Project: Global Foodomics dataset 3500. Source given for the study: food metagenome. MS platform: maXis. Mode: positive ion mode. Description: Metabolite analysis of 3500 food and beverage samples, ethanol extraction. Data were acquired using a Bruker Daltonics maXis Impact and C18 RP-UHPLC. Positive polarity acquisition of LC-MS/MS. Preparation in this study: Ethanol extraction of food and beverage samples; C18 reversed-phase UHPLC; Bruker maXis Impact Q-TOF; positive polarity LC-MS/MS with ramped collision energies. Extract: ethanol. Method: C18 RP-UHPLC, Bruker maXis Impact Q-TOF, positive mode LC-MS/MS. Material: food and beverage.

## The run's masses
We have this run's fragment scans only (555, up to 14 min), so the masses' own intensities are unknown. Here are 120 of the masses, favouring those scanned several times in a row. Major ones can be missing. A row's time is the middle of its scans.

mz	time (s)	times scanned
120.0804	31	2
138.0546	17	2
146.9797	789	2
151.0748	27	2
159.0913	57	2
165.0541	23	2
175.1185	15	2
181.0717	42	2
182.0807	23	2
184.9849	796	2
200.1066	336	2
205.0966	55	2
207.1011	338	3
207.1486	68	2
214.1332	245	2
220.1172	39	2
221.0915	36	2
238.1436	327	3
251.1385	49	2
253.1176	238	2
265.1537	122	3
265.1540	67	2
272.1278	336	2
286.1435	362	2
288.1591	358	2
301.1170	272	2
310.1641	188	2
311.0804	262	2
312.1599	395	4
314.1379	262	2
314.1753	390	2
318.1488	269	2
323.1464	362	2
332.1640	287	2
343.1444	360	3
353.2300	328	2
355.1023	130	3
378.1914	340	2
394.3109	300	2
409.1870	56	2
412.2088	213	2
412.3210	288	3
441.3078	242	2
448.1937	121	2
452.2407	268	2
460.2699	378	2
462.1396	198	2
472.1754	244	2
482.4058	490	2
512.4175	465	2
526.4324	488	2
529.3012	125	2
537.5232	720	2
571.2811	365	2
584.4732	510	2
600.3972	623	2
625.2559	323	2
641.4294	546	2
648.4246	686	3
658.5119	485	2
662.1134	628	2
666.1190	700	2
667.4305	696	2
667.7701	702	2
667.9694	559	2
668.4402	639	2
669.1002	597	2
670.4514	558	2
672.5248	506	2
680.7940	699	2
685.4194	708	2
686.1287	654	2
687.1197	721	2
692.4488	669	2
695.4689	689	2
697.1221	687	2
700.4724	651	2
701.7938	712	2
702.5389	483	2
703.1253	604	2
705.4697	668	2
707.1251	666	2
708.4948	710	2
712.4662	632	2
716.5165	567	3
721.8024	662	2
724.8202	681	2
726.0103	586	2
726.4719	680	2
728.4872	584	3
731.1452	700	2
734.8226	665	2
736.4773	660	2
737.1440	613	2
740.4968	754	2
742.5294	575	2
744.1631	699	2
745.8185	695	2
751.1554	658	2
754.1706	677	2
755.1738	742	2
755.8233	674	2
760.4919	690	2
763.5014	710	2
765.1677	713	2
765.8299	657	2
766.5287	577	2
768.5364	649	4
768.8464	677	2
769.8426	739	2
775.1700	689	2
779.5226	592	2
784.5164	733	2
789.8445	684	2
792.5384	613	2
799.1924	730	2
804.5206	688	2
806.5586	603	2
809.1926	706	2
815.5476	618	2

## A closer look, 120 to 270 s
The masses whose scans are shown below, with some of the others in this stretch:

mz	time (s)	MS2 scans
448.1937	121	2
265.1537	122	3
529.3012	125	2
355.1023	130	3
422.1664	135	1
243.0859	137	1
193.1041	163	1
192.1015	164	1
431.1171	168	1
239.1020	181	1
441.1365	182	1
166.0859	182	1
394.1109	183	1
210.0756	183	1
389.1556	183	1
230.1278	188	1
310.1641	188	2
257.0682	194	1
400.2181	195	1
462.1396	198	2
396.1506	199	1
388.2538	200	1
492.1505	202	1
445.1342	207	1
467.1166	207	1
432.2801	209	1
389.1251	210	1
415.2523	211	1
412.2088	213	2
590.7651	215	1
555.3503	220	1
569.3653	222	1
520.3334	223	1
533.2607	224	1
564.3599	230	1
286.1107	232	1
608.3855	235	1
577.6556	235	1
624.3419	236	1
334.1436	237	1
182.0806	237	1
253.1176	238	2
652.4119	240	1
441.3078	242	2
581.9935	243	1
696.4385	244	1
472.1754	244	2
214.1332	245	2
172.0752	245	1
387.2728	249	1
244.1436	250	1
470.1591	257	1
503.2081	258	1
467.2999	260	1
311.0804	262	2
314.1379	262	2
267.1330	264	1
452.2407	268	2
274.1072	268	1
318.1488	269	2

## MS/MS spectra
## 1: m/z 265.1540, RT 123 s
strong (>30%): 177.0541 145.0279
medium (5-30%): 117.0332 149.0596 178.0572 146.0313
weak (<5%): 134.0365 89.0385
[M+H]+, C14H20N2O3, Oc1ccc(C=CC(=O)NCCCCN)cc1OC, Feruloylputrescine [level 2].
Annotated peaks: 89.0385 = C7H5+; 117.0332 = C8H5O+; 145.0279 = C9H5O2+; 149.0596 = C9H9O2+; 177.0541 = C10H9O3+ feruloyl acylium

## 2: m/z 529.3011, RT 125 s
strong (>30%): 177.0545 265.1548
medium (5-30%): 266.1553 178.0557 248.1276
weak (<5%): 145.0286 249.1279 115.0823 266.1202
Comes out with scan 1, and the two masses fit one molecule, C14H20N2O3, as [M+H]+ there and [2M+H]+ here. That would make the ion C28H41N4O6+.
Annotated peaks: 177.0545 = C10H9O3+; 248.1276 = C14H18NO3+; 265.1548 = C14H21N2O3+

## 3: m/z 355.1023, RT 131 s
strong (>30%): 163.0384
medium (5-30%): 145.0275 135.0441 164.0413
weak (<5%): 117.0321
Level 2: Chlorogenic Acid | C16H18O9 | [M+H]+ | C(=O)(O)C1(O)CC(O)C(O)C(OC(=O)C=Cc2ccc(O)c(O)c2)C1 The spectrum does not separate it from Cryptochlorogenic acid (O=C(C=Cc1ccc(O)c(O)c1)OC1C(O)CC(O)(C(=O)O)CC1O).
Annotated peaks: 135.0441 = C8H7O2+; 145.0275 = C9H5O2+; 163.0384 = C9H7O3+

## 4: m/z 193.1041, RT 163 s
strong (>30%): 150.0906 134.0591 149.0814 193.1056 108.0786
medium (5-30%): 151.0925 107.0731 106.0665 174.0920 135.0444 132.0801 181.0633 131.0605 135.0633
Best ion formula, uncertain: C11H14NO2+. The selected precursor is its M+1 isotope peak. (p = 0.73)

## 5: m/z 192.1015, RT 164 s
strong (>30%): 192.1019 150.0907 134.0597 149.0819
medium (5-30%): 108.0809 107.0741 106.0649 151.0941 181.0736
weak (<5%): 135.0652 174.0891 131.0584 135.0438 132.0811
Ion formula C11H14NO2+; adduct and structure open. (p = 1.00).
Annotated peaks: 106.0649 = C7H8N+ loss of C4H6O2; 108.0809 = C7H10N+ loss of C4H4O2; 134.0597 = C8H8NO+ loss of C3H6O; 135.0438 = C8H7O2+ loss of C3H7N; 150.0907 = C9H12NO+ loss of C2H2O; 192.1019 = precursor

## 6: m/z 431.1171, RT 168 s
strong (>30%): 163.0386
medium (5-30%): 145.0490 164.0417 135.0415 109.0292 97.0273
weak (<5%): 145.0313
Likely formula C18H22O12 ([M+H]+, ion C18H23O12+). (p = 0.80).
Annotated peaks: 97.0273 = C5H5O2+; 109.0292 = C6H5O2+; 145.0490 = C6H9O4+; 163.0386 = C9H7O3+

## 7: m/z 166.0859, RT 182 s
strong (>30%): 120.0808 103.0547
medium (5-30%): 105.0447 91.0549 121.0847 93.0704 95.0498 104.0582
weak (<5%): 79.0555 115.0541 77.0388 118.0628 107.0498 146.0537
C9H11NO2, seen as [M+H]+. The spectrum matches Phenylalanine, NC(Cc1ccccc1)C(=O)O (MSI level 2). Regioisomers cannot be ruled out by MS2.
Annotated peaks: 91.0549 = C7H7+ benzyl/tropylium; 93.0704 = C7H9+ loss of C2H3NO2; 95.0498 = C6H7O+ loss of C3H5NO; 103.0547 = C8H7+ loss of CH5NO2; 120.0808 = C8H10N+ phenylalanine immonium

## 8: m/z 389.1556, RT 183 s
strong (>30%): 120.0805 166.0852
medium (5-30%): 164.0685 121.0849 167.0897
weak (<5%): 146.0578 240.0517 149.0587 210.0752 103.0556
[M+NH4]+ of C16H21NO9; a weak lead is O=C(NC(Cc1ccccc1)C(=O)O)OC1OC(CO)C(O)C(O)C1O or something close to it. (p = 0.60).
Annotated peaks: 120.0805 = C8H10N+; 149.0587 = C9H9O2+; 166.0852 = C9H12NO2+

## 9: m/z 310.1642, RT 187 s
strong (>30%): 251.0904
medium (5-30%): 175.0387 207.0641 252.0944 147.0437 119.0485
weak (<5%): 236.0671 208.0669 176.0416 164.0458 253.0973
[M]+ of Sinapine (C16H24NO5); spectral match. COc1cc(C=CC(=O)OCC[N+](C)(C)C)cc(OC)c1O Stereochemistry is not determined.
Annotated peaks: 119.0485 = C8H7O+; 147.0437 = C9H7O2+ coumaroyl acylium; 207.0641 = C11H11O4+; 251.0904 = C13H15O5+ loss of C3H9N

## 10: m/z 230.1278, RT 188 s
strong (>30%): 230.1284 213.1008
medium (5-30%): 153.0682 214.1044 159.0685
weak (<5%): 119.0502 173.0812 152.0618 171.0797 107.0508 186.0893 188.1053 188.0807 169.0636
Best ion formula, uncertain: C13H16N3O+. The call may need more than this one scan. (p = 0.74).
Annotated peaks: 159.0685 = C10H9NO+•; 169.0636 = C12H9O+ loss of CH7N3; 171.0797 = C12H11O+ loss of CH5N3; 188.0807 = C10H10N3O+ loss of C3H6; 188.1053 = C12H14NO+ loss of CH2N2; 213.1008 = C13H13N2O+ loss of NH3; 230.1284 = precursor

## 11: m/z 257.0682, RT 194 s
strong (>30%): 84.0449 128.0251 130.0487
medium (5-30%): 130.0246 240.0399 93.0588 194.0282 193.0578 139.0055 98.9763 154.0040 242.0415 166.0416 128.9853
Likely formula C11H13ClN2O3 ([M+H]+, ion C11H14ClN2O3+). (p = 0.98).
Annotated peaks: 84.0449 = C4H6NO+; 128.0251 = C6H7ClN+; 128.9853 = C4H2ClN2O+; 130.0487 = C5H8NO3+; 139.0055 = C6H4ClN2+; 154.0040 = C7H5ClNO+; 166.0416 = C9H9ClN+ loss of C2H5NO3
Candidates for C11H13ClN2O3 [M+H]+, with the chance of each: 2-amino-5-(4-chloroanilino)-5-oxopentanoic acid, NC(CCC(=O)Nc1ccc(Cl)cc1)C(=O)O (26%); 2-amino-5-(3-chloroanilino)-5-oxopentanoic acid, NC(CCC(=O)Nc1cccc(Cl)c1)C(=O)O (in silico) (6%); 2-amino-5-(2-chloroanilino)-5-oxopentanoic acid, NC(CCC(=O)Nc1ccccc1Cl)C(=O)O (5%); something else (63%)

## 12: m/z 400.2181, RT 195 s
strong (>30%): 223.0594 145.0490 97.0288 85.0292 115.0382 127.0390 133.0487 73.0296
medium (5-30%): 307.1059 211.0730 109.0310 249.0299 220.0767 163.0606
Likely formula C16H30O10 ([M+NH4]+, ion C16H34NO10+). (p = 0.94). Likely class: Fatty Acyls.
Annotated peaks: 85.0292 = C4H5O2+; 97.0288 = C5H5O2+; 115.0382 = C5H7O3+; 127.0390 = C6H7O3+; 133.0487 = C5H9O4+; 145.0490 = C6H9O4+; 163.0606 = C6H11O5+
Candidates for C16H30O10 [M+NH4]+, with the chance of each: CC(C)CCOC1OC(COC2OCC(O)C(O)C2O)C(O)C(O)C1O (13%); CCCCCOC1OC(COC2OCC(O)C(O)C2O)C(O)C(O)C1O (in silico) (7%); something else (80%)

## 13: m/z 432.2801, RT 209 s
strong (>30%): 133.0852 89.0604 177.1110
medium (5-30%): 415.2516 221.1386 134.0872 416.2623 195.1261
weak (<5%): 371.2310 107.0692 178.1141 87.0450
[M+NH4]+ of C18H38O10, probably Nonaethylene glycol, OCCOCCOCCOCCOCCOCCOCCOCCOCCO. (p = 0.87).
Annotated peaks: 89.0604 = C4H9O2+; 133.0852 = C6H13O3+; 177.1110 = C8H17O4+; 221.1386 = C10H21O5+; 415.2516 = C18H39O10+ loss of NH3
Candidates for C18H38O10 [M+NH4]+, with the chance of each: Nonaethylene glycol, OCCOCCOCCOCCOCCOCCOCCOCCOCCO (87%); something else (13%)

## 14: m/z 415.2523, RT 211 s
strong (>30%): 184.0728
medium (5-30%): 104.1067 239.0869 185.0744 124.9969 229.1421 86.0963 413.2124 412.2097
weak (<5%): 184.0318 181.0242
Appears at about the same time as scan 13, and together they fit one molecule, C18H38O10, as [M+NH4]+ there and [M+H]+ here. Going by this scan only: Low-mass fragments fit 104.1067 C5H14NO+, 86.0963 C5H12N+. Commonly read as 104.1067 (choline), though other structures fit.

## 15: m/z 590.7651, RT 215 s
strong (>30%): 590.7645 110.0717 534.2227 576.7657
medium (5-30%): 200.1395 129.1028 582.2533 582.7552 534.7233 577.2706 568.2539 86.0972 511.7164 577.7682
Low-mass fragments fit 129.1028 C6H13N2O+, 86.0972 C5H12N+. Commonly read as 86.0972 (leucine or isoleucine immonium), though other structures fit.

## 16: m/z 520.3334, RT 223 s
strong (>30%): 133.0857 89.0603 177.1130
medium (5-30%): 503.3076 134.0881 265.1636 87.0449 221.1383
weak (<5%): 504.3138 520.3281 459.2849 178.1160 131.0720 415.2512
Level 2: undecaethylene glycol | C22H46O12 | [M+NH4]+ | OCCOCCOCCOCCOCCOCCOCCOCCOCCOCCOCCO.
Annotated peaks: 87.0449 = C4H7O2+; 89.0603 = C4H9O2+; 133.0857 = C6H13O3+; 177.1130 = C8H17O4+; 221.1383 = C10H21O5+; 503.3076 = C22H47O12+ loss of NH3; 520.3281 = precursor

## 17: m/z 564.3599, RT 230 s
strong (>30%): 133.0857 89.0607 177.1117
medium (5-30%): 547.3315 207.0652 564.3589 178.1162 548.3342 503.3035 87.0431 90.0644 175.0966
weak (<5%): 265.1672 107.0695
C24H50O13, seen as [M+NH4]+. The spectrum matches dodecaethylene glycol, OCCOCCOCCOCCOCCOCCOCCOCCOCCOCCOCCOCCO (MSI level 2).
Annotated peaks: 87.0431 = C4H7O2+; 133.0857 = C6H13O3+; 175.0966 = C8H15O4+; 177.1117 = C8H17O4+; 503.3035 = C22H47O12+ loss of C2H7NO; 547.3315 = C24H51O13+ loss of NH3; 564.3589 = precursor

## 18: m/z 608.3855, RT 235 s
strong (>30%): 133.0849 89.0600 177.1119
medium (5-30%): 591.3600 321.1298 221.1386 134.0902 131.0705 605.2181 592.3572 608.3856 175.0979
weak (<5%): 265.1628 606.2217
Tentative: HO-PEG13-OH (C26H54O14, [M+NH4]+), OCCOCCOCCOCCOCCOCCOCCOCCOCCOCCOCCOCCOCCO, or a close isomer.
Annotated peaks: 89.0600 = C4H9O2+; 133.0849 = C6H13O3+; 177.1119 = C8H17O4+; 221.1386 = C10H21O5+; 265.1628 = C12H25O6+; 608.3856 = precursor

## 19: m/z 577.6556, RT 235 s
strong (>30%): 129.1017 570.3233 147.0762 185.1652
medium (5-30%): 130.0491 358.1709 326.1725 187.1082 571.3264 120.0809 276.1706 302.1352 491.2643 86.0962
Low-mass fragments fit 130.0491 C5H8NO3+, 120.0809 C8H10N+, 86.0962 C5H12N+. Commonly read as 120.0809 (phenylalanine immonium), though other structures fit.

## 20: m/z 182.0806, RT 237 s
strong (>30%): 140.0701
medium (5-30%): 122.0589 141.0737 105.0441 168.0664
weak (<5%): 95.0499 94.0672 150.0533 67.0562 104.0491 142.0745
Likely formula C9H11NO3 ([M+H]+, ion C9H12NO3+). (p = 0.99).
Annotated peaks: 95.0499 = C6H7O+ loss of C3H5NO2; 122.0589 = C7H8NO+ loss of C2H4O2; 140.0701 = C7H10NO2+ loss of C2H2O

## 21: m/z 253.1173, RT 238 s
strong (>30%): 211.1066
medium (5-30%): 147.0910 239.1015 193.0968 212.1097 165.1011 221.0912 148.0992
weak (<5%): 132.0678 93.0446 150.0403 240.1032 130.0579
Likely formula C12H16N2O4 ([M+H]+, ion C12H17N2O4+). (p = 0.97).
Annotated peaks: 93.0446 = C5H5N2+; 147.0910 = C9H11N2+; 165.1011 = C9H13N2O+ loss of C3H4O3; 193.0968 = C10H13N2O2+ loss of C2H4O2; 211.1066 = C10H15N2O3+ loss of C2H2O; 221.0912 = C11H13N2O3+ loss of CH4O; 239.1015 = C11H15N2O4+ loss of CH2
Candidates for C12H16N2O4 [M+H]+, with the chance of each: COC(=O)c1ccc(NC(C(=O)O)C(C)C)cn1 (in silico) (18%); COC(=O)c1cc(NC(C(=O)O)C(C)C)ccn1 (4%); something else (78%)

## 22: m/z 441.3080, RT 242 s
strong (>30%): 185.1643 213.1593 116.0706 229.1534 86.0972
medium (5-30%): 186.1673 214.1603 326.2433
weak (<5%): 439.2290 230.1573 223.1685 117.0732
Likely formula C22H40N4O5 ([M+H]+, ion C22H41N4O5+). A better scan would help confirm this. (p = 0.83).
Annotated peaks: 86.0972 = C5H12N+; 116.0706 = C5H10NO2+; 185.1643 = C10H21N2O+; 213.1593 = C11H21N2O2+; 229.1534 = C11H21N2O3+; 326.2433 = C17H32N3O3+

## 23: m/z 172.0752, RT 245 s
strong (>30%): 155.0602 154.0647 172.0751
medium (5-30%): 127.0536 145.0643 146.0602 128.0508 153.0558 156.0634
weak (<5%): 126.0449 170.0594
Likely formula C11H9NO ([M+H]+, ion C11H10NO+). (p = 1.00).
Annotated peaks: 127.0536 = C10H7+ loss of CH3NO; 145.0643 = C10H9O+ loss of HCN; 146.0602 = C9H8NO+ loss of C2H2; 154.0647 = C11H8N+ loss of H2O; 172.0751 = precursor
Candidates for C11H9NO [M+H]+, with the chance of each: 6-phenyl-1H-pyridin-2-one, O=c1cccc(-c2ccccc2)[nH]1 (8%); 5-phenyl-1H-pyridin-2-one, O=c1ccc(-c2ccccc2)c[nH]1 (5%); something else (87%)

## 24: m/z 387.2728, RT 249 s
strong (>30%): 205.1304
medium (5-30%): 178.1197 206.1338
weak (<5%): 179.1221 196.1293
Ion formula C20H36N4NaO2+; adduct and structure open. (p = 0.98).
Annotated peaks: 178.1197 = C9H17NNaO+; 205.1304 = C10H18N2NaO+

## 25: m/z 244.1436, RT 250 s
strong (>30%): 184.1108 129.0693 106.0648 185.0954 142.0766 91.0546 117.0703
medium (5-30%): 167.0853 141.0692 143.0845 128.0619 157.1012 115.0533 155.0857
Best ion formula, uncertain: C14H18N3O+. (p = 0.61).
Annotated peaks: 91.0546 = C7H7+; 106.0648 = C7H8N+; 115.0533 = C9H7+; 117.0703 = C9H9+; 128.0619 = C10H8+•; 129.0693 = C10H9+; 141.0692 = C11H9+; 142.0766 = C11H10+•; 143.0845 = C11H11+; 155.0857 = C12H11+ loss of C2H7N3O; 157.1012 = C12H13+ loss of C2H5N3O; 167.0853 = C13H11+ loss of CH7N3O; 184.1108 = C13H14N+ loss of CH4N2O; 185.0954 = C13H13O+ loss of CH5N3

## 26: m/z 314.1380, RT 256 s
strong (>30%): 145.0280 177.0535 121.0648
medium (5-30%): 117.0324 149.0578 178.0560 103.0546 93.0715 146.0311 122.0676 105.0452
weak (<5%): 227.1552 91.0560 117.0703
[M+H]+, C18H19NO4, COc1cc(C=CC(=O)NCCc2ccc(O)cc2)ccc1O, feruloyltyramine [level 2] Isomers are not excluded.
Annotated peaks: 103.0546 = C8H7+; 117.0324 = C8H5O+; 121.0648 = C8H9O+; 145.0280 = C9H5O2+; 177.0535 = C10H9O3+ feruloyl acylium

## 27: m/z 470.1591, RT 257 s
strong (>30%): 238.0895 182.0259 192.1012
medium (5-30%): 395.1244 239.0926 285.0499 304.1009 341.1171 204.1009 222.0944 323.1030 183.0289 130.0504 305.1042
Likely formula C20H27N3O8S ([M+H]+, ion C20H28N3O8S+). (p = 0.78). Likely class: Carboxylic acids and derivatives.
Annotated peaks: 130.0504 = C5H8NO3+; 182.0259 = C8H8NO2S+; 192.1012 = C11H14NO2+; 204.1009 = C12H14NO2+; 222.0944 = C12H16NOS+; 238.0895 = C12H16NO2S+; 323.1030 = C18H15N2O4+; 341.1171 = C15H21N2O5S+; 395.1244 = C18H23N2O6S+ loss of C2H5NO2

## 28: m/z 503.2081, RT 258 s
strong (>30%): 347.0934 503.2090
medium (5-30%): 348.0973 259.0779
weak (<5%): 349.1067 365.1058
Likely formula C21H36O12 ([M+Na]+, ion C21H36NaO12+). A better scan would help confirm this. (p = 0.85).
Annotated peaks: 259.0779 = C9H16NaO7+; 347.0934 = C12H20NaO10+; 503.2090 = precursor

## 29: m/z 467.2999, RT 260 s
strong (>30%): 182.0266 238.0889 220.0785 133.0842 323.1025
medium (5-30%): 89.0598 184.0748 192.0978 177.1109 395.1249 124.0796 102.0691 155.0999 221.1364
Low-mass fragments fit 89.0598 C4H9O2+. Commonly read as 89.0598 (polyethylene glycol unit), though other structures fit.

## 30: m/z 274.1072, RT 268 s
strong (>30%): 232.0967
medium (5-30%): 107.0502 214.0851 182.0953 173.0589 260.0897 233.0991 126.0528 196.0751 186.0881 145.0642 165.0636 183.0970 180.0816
Best ion formula, uncertain: C15H16NO4+. (p = 0.70).
Annotated peaks: 145.0642 = C10H9O+; 173.0589 = C11H9O2+; 180.0816 = C13H10N+ loss of C2H6O4; 182.0953 = C13H12N+ loss of C2H4O4; 196.0751 = C13H10NO+ loss of C2H6O3; 214.0851 = C13H12NO2+ loss of C2H4O2; 232.0967 = C13H14NO3+ loss of C2H2O; 260.0897 = C14H14NO4+ loss of CH2

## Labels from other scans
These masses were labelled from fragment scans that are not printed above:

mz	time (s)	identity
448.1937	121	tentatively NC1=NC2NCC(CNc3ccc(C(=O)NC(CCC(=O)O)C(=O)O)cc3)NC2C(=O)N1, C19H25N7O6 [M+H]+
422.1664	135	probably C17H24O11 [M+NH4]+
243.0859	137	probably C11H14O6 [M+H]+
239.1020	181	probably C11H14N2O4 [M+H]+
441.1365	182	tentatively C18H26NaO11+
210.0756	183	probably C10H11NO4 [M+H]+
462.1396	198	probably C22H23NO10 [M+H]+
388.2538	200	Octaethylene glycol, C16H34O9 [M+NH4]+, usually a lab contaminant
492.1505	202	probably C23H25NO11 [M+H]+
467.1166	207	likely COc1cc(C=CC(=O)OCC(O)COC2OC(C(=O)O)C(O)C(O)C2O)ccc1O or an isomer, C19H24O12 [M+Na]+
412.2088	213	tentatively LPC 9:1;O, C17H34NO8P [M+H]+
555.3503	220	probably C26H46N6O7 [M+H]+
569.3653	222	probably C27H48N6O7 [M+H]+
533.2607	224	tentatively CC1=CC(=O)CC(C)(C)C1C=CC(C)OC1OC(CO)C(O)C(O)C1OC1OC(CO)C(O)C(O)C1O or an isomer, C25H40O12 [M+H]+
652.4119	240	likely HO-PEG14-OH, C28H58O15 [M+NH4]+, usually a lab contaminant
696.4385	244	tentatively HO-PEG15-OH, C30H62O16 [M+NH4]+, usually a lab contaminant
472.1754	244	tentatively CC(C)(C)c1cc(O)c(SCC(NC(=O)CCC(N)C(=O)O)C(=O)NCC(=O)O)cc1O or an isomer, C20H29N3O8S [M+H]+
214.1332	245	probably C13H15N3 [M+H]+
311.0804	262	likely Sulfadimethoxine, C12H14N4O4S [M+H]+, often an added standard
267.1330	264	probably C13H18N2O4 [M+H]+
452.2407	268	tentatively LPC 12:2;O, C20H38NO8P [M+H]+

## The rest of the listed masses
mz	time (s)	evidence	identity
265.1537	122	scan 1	putatively Feruloylputrescine, C14H20N2O3 [M+H]+
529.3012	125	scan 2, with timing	probably [2M+H]+ of the molecule that gives 265.1537 (putatively Feruloylputrescine)
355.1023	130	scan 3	putatively Chlorogenic Acid or an isomer, C16H18O9 [M+H]+
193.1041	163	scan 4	perhaps an isotope peak of C11H14NO2+
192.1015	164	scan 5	C11H14NO2+
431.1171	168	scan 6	probably C18H22O12 [M+H]+
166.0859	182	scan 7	putatively Phenylalanine, C9H11NO2 [M+H]+
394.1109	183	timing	probably [M+Na]+ of the molecule that gives 389.1556 (tentatively O=C(NC(Cc1ccccc1)C(=O)O)OC1OC(CO)C(O)C(O)C1O or an isomer)
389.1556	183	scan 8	tentatively O=C(NC(Cc1ccccc1)C(=O)O)OC1OC(CO)C(O)C(O)C1O or an isomer, C16H21NO9 [M+NH4]+
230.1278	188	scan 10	tentatively C13H16N3O+
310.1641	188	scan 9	putatively Sinapine, C16H24NO5 [M]+
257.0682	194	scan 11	probably C11H13ClN2O3 [M+H]+
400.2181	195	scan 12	probably C16H30O10 [M+NH4]+
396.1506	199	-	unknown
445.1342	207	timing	probably [M+H]+ of the molecule that gives 467.1166 (C19H24O12)
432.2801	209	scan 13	likely Nonaethylene glycol, C18H38O10 [M+NH4]+, usually a lab contaminant
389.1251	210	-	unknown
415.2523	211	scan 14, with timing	probably [M+H]+ of the molecule that gives 432.2801 (likely Nonaethylene glycol), usually a lab contaminant
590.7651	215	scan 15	unknown
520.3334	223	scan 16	putatively undecaethylene glycol, C22H46O12 [M+NH4]+, usually a lab contaminant
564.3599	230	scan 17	putatively dodecaethylene glycol, C24H50O13 [M+NH4]+, usually a lab contaminant
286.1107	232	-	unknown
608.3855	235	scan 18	tentatively HO-PEG13-OH or an isomer, C26H54O14 [M+NH4]+, usually a lab contaminant
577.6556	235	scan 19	unknown
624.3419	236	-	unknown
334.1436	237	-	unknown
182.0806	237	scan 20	probably C9H11NO3 [M+H]+
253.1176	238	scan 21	probably C12H16N2O4 [M+H]+
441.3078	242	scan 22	probably C22H40N4O5 [M+H]+
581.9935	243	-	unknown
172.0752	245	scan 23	probably C11H9NO [M+H]+
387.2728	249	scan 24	C20H36N4NaO2+
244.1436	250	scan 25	tentatively C14H18N3O+
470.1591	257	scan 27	probably C20H27N3O8S [M+H]+
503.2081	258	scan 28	probably C21H36O12 [M+Na]+
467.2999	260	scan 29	unknown
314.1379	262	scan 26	putatively feruloyltyramine, C18H19NO4 [M+H]+
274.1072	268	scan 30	tentatively C15H16NO4+
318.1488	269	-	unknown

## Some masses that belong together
- At 122 s, 2 masses probably come from one molecule, putatively Feruloylputrescine (C14H20N2O3): 265.1537 [M+H]+ and 529.3012 [2M+H]+.
- At 183 s, 2 masses probably come from one molecule, tentatively O=C(NC(Cc1ccccc1)C(=O)O)OC1OC(CO)C(O)C(O)C1O or an isomer (C16H21NO9): 389.1556 [M+NH4]+ and 394.1109 [M+Na]+.
- At 207 s, 2 masses probably come from one molecule, likely COc1cc(C=CC(=O)OCC(O)COC2OC(C(=O)O)C(O)C(O)C2O)ccc1O or an isomer (C19H24O12): 467.1166 [M+Na]+ and 445.1342 [M+H]+.
- At 209 s, 2 masses probably come from one molecule, likely Nonaethylene glycol (C18H38O10), usually a lab contaminant: 432.2801 [M+NH4]+ and 415.2523 [M+H]+.